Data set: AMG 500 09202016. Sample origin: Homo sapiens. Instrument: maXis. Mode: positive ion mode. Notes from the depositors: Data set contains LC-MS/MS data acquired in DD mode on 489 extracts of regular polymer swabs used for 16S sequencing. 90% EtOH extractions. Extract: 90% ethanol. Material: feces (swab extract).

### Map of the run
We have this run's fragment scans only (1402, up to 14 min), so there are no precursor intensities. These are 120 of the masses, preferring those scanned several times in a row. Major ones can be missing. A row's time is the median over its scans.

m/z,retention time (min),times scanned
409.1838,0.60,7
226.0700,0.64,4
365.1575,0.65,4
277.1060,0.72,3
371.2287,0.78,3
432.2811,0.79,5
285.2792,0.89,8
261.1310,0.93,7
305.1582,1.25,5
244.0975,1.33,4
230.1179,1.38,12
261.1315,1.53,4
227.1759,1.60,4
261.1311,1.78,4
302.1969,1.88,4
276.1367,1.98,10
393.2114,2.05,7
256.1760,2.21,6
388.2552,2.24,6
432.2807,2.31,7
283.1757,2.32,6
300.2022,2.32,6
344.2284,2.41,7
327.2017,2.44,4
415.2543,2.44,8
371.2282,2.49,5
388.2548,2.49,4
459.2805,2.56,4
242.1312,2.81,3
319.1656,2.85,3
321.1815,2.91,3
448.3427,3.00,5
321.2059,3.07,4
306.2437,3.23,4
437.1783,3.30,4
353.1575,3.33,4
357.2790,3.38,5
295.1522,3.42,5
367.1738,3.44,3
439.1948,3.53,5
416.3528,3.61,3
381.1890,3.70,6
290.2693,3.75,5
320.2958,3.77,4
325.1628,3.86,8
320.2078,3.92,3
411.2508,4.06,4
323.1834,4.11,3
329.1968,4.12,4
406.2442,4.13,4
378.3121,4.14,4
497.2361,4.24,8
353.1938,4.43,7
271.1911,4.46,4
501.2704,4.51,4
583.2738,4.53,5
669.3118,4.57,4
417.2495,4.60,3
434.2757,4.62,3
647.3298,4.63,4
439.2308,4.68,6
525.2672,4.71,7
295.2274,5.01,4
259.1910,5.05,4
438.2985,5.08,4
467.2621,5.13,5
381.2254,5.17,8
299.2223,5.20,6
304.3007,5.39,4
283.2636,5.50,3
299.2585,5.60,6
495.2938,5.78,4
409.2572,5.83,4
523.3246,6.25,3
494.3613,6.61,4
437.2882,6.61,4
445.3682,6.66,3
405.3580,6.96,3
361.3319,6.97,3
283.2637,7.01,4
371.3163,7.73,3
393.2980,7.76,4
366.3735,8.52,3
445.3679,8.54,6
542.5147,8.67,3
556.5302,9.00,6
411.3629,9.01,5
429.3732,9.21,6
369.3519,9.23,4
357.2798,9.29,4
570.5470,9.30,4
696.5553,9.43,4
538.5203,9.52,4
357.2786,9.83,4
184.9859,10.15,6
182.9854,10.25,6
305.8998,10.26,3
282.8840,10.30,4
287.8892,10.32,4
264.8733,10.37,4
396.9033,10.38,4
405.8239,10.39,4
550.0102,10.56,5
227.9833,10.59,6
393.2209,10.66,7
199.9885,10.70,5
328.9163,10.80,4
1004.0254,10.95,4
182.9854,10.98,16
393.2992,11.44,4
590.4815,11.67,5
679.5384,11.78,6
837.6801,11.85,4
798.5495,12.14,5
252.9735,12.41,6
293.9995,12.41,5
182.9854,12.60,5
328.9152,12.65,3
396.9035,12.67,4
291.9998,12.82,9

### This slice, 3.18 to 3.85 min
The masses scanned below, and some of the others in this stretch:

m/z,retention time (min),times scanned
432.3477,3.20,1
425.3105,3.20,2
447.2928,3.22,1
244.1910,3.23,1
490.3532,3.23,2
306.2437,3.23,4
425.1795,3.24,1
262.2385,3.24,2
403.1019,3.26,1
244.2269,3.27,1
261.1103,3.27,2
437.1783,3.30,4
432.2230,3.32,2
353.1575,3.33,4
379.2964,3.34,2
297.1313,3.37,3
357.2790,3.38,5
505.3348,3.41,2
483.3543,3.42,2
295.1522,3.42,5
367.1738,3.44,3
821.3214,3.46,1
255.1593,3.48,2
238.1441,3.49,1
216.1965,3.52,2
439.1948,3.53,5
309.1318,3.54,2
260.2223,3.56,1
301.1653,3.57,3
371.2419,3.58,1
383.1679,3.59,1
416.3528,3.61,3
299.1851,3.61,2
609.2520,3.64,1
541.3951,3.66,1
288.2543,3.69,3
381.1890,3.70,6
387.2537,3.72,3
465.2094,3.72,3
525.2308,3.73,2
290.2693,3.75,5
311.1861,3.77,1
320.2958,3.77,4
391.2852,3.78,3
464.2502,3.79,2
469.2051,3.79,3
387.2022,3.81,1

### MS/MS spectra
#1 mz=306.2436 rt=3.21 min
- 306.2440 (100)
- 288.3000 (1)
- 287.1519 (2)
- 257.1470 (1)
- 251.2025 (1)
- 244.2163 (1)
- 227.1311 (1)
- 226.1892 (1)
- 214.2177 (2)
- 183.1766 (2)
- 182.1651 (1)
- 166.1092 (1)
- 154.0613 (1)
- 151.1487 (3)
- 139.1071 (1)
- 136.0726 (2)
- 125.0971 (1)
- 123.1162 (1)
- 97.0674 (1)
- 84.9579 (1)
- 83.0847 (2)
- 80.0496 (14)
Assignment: Composition C19H32NO2+; not identified further.
Peaks: m/z 80.0496 C5H6N+; m/z 83.0847 C6H11+; m/z 123.1162 C9H15+; m/z 125.0971 C8H13O+; m/z 151.1487 C11H19+; m/z 306.2440 precursor

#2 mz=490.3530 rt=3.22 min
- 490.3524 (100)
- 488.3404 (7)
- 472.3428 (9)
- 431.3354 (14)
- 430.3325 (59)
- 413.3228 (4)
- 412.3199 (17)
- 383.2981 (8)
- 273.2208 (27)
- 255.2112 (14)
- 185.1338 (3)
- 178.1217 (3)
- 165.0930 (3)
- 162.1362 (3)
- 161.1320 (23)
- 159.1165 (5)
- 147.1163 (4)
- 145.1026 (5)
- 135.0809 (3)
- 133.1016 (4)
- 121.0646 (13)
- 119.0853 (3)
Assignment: Composition C29H48NO5+; not identified further. Class: Steroids and steroid derivatives.
Peaks: m/z 119.0853 C9H11+; m/z 121.0646 C8H9O+; m/z 133.1016 C10H13+; m/z 135.0809 C9H11O+; m/z 147.1163 C11H15+; m/z 159.1165 C12H15+; m/z 161.1320 C12H17+; m/z 178.1217 C11H16NO+; m/z 255.2112 C19H27+; m/z 273.2208 C19H29O+; m/z 412.3199 C27H42NO2+ loss of C2H6O3; m/z 430.3325 C27H44NO3+ loss of C2H4O2; m/z 472.3428 C29H46NO4+ loss of H2O; m/z 490.3524 precursor

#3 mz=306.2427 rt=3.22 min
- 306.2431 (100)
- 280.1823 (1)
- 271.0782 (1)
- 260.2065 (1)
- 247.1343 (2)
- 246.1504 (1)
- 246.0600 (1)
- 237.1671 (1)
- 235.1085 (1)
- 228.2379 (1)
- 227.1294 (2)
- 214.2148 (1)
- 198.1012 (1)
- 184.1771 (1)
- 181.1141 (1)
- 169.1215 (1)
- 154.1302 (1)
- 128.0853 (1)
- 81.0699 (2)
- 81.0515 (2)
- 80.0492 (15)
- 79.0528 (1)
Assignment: Composition C19H32NO2+; not identified further.
Peaks: m/z 80.0492 C5H6N+; m/z 81.0699 C6H9+; m/z 169.1215 C10H17O2+; m/z 306.2431 precursor

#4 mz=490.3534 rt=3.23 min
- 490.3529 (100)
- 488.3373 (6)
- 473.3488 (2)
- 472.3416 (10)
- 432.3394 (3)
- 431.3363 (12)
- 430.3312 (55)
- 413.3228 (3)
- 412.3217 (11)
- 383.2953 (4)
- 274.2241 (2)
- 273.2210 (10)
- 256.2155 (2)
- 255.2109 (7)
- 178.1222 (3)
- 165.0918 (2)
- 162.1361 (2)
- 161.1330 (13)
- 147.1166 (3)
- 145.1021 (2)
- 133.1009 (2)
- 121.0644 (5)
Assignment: Composition C29H48NO5+; not identified further. Class: Steroids and steroid derivatives.
Peaks: m/z 121.0644 C8H9O+; m/z 147.1166 C11H15+; m/z 161.1330 C12H17+; m/z 178.1222 C11H16NO+; m/z 255.2109 C19H27+; m/z 273.2210 C19H29O+; m/z 383.2953 C26H39O2+; m/z 412.3217 C27H42NO2+ loss of C2H6O3; m/z 430.3312 C27H44NO3+ loss of C2H4O2; m/z 472.3416 C29H46NO4+ loss of H2O; m/z 490.3529 precursor

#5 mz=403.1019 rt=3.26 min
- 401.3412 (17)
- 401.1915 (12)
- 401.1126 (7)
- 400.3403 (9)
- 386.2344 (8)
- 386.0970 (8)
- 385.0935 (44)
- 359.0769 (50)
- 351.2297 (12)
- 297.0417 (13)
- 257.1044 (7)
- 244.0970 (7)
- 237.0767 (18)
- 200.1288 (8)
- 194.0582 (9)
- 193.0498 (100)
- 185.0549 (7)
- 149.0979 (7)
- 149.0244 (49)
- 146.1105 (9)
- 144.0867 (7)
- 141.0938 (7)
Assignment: C20H19O9+; most likely C20H18O9 as [M+H]+. No structure assigned. Class: Benzene and substituted derivatives. This scan alone may not settle the call.
Possible structures for C20H18O9 [M+H]+ (probability): O=C(O)c1ccc(C(=O)OCCOC(=O)c2ccc(C(=O)OCCO)cc2)cc1 0.45; O=C(O)c1ccc(C(=O)OCCOCCOC(=O)c2ccc(C(=O)O)cc2)cc1 0.03; other 0.52
Peaks: m/z 193.0498 C10H9O4+; m/z 237.0767 C12H13O5+; m/z 359.0769 C18H15O8+ loss of C2H4O

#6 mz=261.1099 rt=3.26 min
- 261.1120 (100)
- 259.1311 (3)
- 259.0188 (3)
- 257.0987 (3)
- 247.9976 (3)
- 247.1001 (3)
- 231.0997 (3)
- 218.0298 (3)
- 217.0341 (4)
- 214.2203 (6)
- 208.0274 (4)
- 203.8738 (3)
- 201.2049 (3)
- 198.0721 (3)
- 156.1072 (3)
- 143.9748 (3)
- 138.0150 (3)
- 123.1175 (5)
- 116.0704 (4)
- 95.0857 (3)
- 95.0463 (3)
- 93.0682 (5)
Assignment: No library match. Formula: undetermined. Precursor loses CH2O to 231.0997. Fragments with one fitting formula: 116.0704 C5H10NO2+, 95.0857 C7H11+.

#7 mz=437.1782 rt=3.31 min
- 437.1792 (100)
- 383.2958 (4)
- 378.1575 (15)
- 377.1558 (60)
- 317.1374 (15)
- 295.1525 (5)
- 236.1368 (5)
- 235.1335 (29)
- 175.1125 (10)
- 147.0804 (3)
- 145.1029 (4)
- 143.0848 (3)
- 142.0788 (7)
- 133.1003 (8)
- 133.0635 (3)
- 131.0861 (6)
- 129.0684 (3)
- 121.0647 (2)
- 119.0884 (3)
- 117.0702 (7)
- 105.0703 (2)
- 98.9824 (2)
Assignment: C20H30NaO9+; most likely C20H30O9 as [M+Na]+. No structure assigned. Class: Carboxylic acids and derivatives.
Possible structures for C20H30O9 [M+Na]+ (probability): C=C(CCOC(C)=O)CC1CC(OC(C)=O)C(OC(C)=O)C(CCOC(C)=O)O1 0.11; CC(=O)OC(C)CC(CC(CC1CC2CC(CC(=O)O2)O1)OC(C)=O)OC(C)=O (in silico) 0.09; CC(=O)OC(C)CC(CC(CC1CC(OC(C)=O)C=CO1)OC(C)=O)OC(C)=O (in silico) 0.05; C=CC(CC(COC(C)=O)OC(C)=O)OC(C=C)CC(COC(C)=O)OC(C)=O 0.04; other 0.71
Peaks: m/z 117.0702 C9H9+; m/z 131.0861 C10H11+; m/z 133.1003 C10H13+; m/z 147.0804 C10H11O+; m/z 175.1125 C12H15O+; m/z 235.1335 C14H19O3+; m/z 295.1525 C14H24NaO5+; m/z 317.1374 C18H21O5+; m/z 377.1558 C18H26NaO7+ loss of C2H4O2; m/z 437.1792 precursor

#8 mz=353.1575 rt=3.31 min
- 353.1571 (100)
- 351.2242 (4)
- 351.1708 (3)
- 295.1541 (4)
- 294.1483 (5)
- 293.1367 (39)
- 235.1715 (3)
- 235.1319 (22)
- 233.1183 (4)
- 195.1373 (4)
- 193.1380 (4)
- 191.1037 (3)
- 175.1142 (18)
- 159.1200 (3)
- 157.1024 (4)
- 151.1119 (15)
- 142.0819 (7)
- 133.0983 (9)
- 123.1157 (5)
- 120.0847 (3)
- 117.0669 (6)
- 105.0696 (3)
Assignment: Composition C16H26NaO7+; not identified further.
Possible structures for C16H26O7 [M+Na]+ (probability): CC(=O)OCC1OC(C)C(OC(C)=O)C(OC(C)=O)C(C)C1C 0.06; CC(=O)OCC(OC(C)=O)C(C)(C)C(OC(C)=O)C1OC1(C)C (in silico) 0.04; CC(=O)OCC(OC(C)=O)C(C)(CO)C(C=C(C)C)OC(C)=O (in silico) 0.03; other 0.87
Peaks: m/z 105.0696 C8H9+; m/z 151.1119 C10H15O+; m/z 191.1037 C10H16NaO2+; m/z 195.1373 C12H19O2+; m/z 235.1319 C14H19O3+; m/z 293.1367 C14H22NaO5+ loss of C2H4O2; m/z 295.1541 C16H23O5+; m/z 353.1571 precursor

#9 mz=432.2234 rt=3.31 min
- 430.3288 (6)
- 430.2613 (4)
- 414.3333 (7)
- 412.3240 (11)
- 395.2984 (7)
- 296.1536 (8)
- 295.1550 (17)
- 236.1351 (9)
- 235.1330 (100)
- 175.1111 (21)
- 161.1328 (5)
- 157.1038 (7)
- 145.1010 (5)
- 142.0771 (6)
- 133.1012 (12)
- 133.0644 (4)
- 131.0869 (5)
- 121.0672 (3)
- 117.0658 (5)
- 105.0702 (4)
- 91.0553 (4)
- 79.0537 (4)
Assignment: Appears at about the same time as scan 7, and the two masses fit one molecule, C20H30O9, as [M+Na]+ there and [M+NH4]+ here. The ion is then C20H34NO9+.
Peaks: m/z 79.0537 C6H7+; m/z 105.0702 C8H9+; m/z 133.0644 C9H9O+; m/z 133.1012 C10H13+; m/z 145.1010 C11H13+; m/z 161.1328 C12H17+; m/z 175.1111 C12H15O+; m/z 235.1330 C14H19O3+; m/z 295.1550 C16H23O5+

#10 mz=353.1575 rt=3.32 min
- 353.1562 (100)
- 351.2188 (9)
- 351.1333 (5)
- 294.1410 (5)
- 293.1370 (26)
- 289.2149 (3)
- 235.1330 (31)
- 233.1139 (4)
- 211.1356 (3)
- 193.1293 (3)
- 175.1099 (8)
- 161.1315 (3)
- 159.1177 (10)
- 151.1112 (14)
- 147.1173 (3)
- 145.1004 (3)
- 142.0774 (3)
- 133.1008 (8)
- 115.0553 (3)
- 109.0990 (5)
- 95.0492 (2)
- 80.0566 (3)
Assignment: Composition C16H26NaO7+; not identified further.
Peaks: m/z 95.0492 C6H7O+; m/z 133.1008 C10H13+; m/z 145.1004 C11H13+; m/z 147.1173 C11H15+; m/z 151.1112 C10H15O+; m/z 159.1177 C12H15+; m/z 161.1315 C12H17+; m/z 175.1099 C10H16NaO+; m/z 233.1139 C12H18NaO3+; m/z 235.1330 C14H19O3+; m/z 293.1370 C14H22NaO5+ loss of C2H4O2; m/z 353.1562 precursor

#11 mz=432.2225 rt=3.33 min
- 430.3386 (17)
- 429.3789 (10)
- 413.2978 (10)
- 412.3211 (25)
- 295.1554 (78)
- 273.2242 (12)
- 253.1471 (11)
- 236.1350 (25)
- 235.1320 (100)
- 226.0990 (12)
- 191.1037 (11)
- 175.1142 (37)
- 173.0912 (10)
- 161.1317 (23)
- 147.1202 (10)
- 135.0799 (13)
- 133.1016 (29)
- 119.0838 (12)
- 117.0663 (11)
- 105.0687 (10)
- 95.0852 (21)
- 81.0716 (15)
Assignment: Appears at about the same time as scan 7, and the two masses fit one molecule, C20H30O9, as [M+Na]+ there and [M+NH4]+ here. That would make the ion C20H34NO9+.

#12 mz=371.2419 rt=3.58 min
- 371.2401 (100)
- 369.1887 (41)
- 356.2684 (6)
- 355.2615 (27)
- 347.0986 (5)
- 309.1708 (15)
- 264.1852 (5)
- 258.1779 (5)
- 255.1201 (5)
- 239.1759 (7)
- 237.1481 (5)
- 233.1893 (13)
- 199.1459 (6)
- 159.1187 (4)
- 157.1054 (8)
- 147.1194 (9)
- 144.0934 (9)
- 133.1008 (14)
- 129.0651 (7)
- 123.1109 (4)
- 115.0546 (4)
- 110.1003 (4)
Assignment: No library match. Formula: undetermined. Fragments with one fitting formula: 133.1008 C10H13+, 115.0546 C9H7+.

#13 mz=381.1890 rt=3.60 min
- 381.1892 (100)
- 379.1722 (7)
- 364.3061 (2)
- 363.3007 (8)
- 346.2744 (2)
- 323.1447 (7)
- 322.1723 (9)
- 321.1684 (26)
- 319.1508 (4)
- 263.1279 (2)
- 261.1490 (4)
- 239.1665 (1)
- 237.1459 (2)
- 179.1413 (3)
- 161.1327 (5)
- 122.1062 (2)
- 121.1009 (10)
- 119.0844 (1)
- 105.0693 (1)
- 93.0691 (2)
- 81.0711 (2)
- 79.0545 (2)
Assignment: C18H30NaO7+; most likely C18H30O7 as [M+Na]+. No structure assigned. Class: Carboxylic acids and derivatives.
Possible structures for C18H30O7 [M+Na]+ (probability): 2-[6-(2,4-diacetyloxybutyl)-3-methyloxan-2-yl]ethyl acetate, CC(=O)OCCC(CC1CCC(C)C(CCOC(C)=O)O1)OC(C)=O 0.18; other 0.82
Peaks: m/z 79.0545 C6H7+; m/z 93.0691 C7H9+; m/z 105.0693 C8H9+; m/z 121.1009 C9H13+; m/z 161.1327 C12H17+; m/z 179.1413 C10H20NaO+; m/z 237.1459 C12H22NaO3+; m/z 261.1490 C16H21O3+; m/z 263.1279 C15H19O4+; m/z 319.1508 C16H24NaO5+ loss of C2H6O2; m/z 321.1684 C16H26NaO5+ loss of C2H4O2; m/z 381.1892 precursor

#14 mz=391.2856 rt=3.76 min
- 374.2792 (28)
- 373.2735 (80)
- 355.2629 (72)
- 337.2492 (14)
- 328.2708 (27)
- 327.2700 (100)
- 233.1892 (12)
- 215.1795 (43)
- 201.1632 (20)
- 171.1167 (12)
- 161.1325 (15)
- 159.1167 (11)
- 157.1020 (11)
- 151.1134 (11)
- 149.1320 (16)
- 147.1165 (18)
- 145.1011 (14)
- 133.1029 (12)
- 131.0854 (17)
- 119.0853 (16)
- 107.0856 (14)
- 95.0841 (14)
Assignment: Composition C24H39O4+; not identified further. Class: Steroids and steroid derivatives.
Peaks: m/z 107.0856 C8H11+; m/z 119.0853 C9H11+; m/z 131.0854 C10H11+; m/z 145.1011 C11H13+; m/z 147.1165 C11H15+; m/z 149.1320 C11H17+; m/z 157.1020 C12H13+; m/z 159.1167 C12H15+; m/z 161.1325 C12H17+; m/z 171.1167 C13H15+; m/z 201.1632 C15H21+; m/z 215.1795 C16H23+; m/z 233.1892 C16H25O+; m/z 355.2629 C24H35O2+ loss of 2 H2O; m/z 373.2735 C24H37O3+ loss of H2O

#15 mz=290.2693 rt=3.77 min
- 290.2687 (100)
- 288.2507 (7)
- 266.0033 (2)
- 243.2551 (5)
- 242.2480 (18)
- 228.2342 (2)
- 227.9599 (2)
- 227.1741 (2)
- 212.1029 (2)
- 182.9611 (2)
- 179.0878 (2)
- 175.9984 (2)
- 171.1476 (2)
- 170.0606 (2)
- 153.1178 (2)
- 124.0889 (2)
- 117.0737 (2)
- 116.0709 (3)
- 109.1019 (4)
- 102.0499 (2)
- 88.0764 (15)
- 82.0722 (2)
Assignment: Tentative composition C16H36NO3+.
Possible structures for C16H32O3 [M+NH4]+ (probability): 16-hydroxypalmitic acid, O=C(O)CCCCCCCCCCCCCCCO 0.10; other 0.90
Peaks: m/z 88.0764 C4H10NO+; m/z 109.1019 C8H13+; m/z 116.0709 C5H10NO2+; m/z 242.2480 C15H32NO+ loss of CH4O2; m/z 290.2687 precursor

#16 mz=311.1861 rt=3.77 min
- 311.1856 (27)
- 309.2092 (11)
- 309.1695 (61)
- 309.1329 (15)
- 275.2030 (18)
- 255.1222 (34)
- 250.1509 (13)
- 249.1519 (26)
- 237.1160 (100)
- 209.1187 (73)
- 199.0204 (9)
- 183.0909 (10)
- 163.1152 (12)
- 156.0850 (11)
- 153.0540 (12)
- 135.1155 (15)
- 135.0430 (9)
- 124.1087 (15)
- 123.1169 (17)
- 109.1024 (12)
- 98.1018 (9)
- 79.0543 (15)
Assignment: Tentative composition C17H27O5+. This scan alone may not settle the call.

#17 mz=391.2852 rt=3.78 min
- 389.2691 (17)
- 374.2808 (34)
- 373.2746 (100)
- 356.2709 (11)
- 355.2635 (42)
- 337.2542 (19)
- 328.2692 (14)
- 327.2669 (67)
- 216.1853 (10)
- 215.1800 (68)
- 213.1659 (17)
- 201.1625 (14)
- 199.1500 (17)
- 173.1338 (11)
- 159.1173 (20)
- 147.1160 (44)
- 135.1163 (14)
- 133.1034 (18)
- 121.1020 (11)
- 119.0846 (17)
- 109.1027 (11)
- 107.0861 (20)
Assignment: Tentatively 12-Ketolithocholic acid, CC(CCC(=O)O)C1CCC2C3CCC4CC(O)CCC4(C)C3CC(=O)C12C or a related isomer (C24H38O4, [M+H]+). Class: Steroids and steroid derivatives.
Possible structures for C24H38O4 [M+H]+ (probability): 12-Ketolithocholic acid, CC(CCC(=O)O)C1CCC2C3CCC4CC(O)CCC4(C)C3CC(=O)C12C 0.11; 3beta-Hydroxy-11-oxo-5beta-cholan-24-oic Acid, CC(CCC(=O)O)C1CCC2C3CCC4CC(O)CCC4(C)C3C(=O)CC12C 0.08; CC(CCC(=O)O)C1CCC2C3CCC4CCCCC4(C)C3C(=O)C(O)C12C 0.04; 3a,7k-chenodeoxy-cholic-acid, CC(CCC(=O)O)C1CCC2C3C(=O)CC4CC(O)CCC4(C)C3CCC12C 0.04; other 0.73
Peaks: m/z 107.0861 C8H11+; m/z 119.0846 C9H11+; m/z 121.1020 C9H13+; m/z 135.1163 C10H15+; m/z 147.1160 C11H15+; m/z 159.1173 C12H15+; m/z 215.1800 C16H23+; m/z 355.2635 C24H35O2+ loss of 2 H2O; m/z 356.2709 C24H36O2+•; m/z 373.2746 C24H37O3+ loss of H2O

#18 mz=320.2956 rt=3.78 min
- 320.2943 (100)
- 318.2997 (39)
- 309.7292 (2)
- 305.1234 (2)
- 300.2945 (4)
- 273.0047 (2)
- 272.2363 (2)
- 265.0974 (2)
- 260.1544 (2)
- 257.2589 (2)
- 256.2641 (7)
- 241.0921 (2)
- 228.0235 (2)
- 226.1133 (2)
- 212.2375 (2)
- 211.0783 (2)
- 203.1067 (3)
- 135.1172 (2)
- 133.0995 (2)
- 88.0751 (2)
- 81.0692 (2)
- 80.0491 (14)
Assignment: Tentative composition C21H38NO+. This scan alone may not settle the call.

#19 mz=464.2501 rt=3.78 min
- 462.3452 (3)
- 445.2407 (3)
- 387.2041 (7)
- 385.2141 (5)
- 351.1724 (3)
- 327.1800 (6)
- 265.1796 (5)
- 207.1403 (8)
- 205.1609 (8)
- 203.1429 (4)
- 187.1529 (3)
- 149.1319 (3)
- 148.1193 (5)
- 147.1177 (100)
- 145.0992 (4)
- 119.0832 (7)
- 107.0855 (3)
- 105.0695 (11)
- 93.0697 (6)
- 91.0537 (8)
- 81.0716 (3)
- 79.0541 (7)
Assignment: Tentative composition C21H38NO10+. This scan alone may not settle the call.
Peaks: m/z 79.0541 C6H7+; m/z 91.0537 C7H7+; m/z 93.0697 C7H9+; m/z 105.0695 C8H9+; m/z 147.1177 C11H15+; m/z 265.1796 C16H25O3+; m/z 327.1800 C17H27O6+

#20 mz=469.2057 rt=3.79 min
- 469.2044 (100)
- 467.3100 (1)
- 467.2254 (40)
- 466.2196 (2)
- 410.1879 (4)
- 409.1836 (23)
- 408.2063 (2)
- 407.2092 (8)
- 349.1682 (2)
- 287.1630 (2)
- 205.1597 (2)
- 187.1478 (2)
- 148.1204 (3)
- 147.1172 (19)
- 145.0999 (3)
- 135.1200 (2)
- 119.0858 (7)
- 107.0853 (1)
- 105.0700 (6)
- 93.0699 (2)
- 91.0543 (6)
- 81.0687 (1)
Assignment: Tentative composition C21H34NaO10+. Another ion of the same compound would help confirm this.
Peaks: m/z 91.0543 C7H7+; m/z 93.0699 C7H9+; m/z 105.0700 C8H9+; m/z 119.0858 C9H11+; m/z 147.1172 C11H15+; m/z 409.1836 C19H30NaO8+ loss of C2H4O2; m/z 469.2044 precursor

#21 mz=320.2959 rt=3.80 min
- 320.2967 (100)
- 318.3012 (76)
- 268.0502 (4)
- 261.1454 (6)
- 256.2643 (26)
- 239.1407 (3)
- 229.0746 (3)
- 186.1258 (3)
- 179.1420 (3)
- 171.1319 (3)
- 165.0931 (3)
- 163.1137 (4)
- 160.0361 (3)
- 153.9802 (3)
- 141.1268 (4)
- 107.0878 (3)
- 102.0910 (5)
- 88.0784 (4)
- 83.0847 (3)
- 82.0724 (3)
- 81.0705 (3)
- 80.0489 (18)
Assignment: Tentative composition C21H38NO+. This scan alone may not settle the call.

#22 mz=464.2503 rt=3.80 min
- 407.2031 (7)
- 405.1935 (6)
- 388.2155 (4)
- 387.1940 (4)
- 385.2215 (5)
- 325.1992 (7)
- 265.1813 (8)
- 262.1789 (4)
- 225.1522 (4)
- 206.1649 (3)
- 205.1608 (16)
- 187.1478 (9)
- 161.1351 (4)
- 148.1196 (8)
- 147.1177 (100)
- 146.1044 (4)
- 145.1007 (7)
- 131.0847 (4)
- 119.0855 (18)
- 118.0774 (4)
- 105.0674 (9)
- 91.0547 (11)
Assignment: Tentative composition C21H38NO10+. This scan alone may not settle the call.
Peaks: m/z 91.0547 C7H7+; m/z 119.0855 C9H11+; m/z 145.1007 C11H13+; m/z 147.1177 C11H15+; m/z 187.1478 C14H19+; m/z 385.2215 C20H33O7+ loss of CH5NO3

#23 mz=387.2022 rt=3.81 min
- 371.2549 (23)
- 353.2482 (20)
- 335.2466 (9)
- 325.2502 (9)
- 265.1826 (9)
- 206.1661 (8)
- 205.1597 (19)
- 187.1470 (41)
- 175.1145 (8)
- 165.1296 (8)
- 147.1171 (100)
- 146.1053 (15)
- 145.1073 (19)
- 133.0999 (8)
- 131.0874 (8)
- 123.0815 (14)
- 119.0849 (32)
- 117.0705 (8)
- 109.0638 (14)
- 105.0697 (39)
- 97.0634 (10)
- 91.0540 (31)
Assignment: C19H31O8+; most likely C19H30O8 as [M+H]+. No structure assigned. Class: Prenol lipids.
Possible structures for C19H30O8 [M+H]+ (probability): Citroside A, CC(=O)C=C=C1C(C)(C)CC(O)CC1(C)OC1OC(CO)C(O)C(O)C1O 0.39; CC(=O)C1OC1C1=C(C)CC(OC2OC(CO)C(O)C(O)C2O)CC1(C)C 0.05; other 0.56
Peaks: m/z 91.0540 C7H7+; m/z 105.0697 C8H9+; m/z 109.0638 C7H9O+; m/z 117.0705 C9H9+; m/z 119.0849 C9H11+; m/z 147.1171 C11H15+; m/z 205.1597 C14H21O+

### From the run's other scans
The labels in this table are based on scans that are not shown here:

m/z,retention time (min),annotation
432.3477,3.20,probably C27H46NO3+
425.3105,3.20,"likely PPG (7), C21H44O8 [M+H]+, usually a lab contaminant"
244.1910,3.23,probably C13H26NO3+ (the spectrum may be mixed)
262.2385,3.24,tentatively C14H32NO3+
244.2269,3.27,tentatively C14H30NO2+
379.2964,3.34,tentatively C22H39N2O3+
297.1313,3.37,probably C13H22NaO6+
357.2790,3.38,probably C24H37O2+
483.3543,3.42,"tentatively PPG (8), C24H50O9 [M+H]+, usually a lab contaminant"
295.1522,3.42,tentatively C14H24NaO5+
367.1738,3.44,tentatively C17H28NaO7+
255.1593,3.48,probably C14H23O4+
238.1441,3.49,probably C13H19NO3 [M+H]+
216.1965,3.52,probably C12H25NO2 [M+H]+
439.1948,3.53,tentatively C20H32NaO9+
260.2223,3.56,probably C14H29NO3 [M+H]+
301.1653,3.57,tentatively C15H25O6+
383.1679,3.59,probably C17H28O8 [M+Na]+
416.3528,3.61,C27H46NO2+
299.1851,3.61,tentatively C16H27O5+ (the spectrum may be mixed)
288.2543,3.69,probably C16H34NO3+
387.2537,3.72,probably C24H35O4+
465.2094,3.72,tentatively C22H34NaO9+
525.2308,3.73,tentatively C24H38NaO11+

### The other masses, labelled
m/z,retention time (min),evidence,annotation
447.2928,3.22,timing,"probably [M+Na]+ of the molecule that gives 425.3105 (likely PPG (7)), usually a lab contaminant"
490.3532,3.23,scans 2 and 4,C29H48NO5+
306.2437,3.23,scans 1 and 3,C19H32NO2+
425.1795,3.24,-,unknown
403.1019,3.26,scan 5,probably C20H18O9 [M+H]+
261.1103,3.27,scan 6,unknown
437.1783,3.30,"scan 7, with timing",probably [M+Na]+ of the molecule that gives 432.2230 (C20H30O9)
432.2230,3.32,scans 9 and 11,probably C20H30O9 [M+NH4]+
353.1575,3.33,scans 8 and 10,C16H26NaO7+
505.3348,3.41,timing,"probably [M+Na]+ of the molecule that gives 483.3543 (tentatively PPG (8)), usually a lab contaminant"
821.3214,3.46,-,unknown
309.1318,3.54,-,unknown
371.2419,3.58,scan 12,unknown
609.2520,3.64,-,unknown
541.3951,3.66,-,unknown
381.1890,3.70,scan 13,probably C18H30O7 [M+Na]+
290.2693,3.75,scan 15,tentatively C16H36NO3+
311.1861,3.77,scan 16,tentatively C17H27O5+
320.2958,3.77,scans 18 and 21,tentatively C21H38NO+
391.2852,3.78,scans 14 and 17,"tentatively 12-Ketolithocholic acid or an isomer, C24H38O4 [M+H]+"
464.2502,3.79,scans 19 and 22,tentatively C21H38NO10+
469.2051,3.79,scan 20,tentatively C21H34NaO10+
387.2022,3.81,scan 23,probably C19H30O8 [M+H]+

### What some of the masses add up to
- At 3.20 min, 2 masses probably come from one molecule, likely PPG (7) (C21H44O8), usually a lab contaminant: 425.3105 [M+H]+ and 447.2928 [M+Na]+.
- At 3.32 min, 2 masses probably come from one molecule, C20H30O9: 432.2230 [M+NH4]+ and 437.1783 [M+Na]+.
- At 3.42 min, 2 masses probably come from one molecule, tentatively PPG (8) (C24H50O9), usually a lab contaminant: 483.3543 [M+H]+ and 505.3348 [M+Na]+.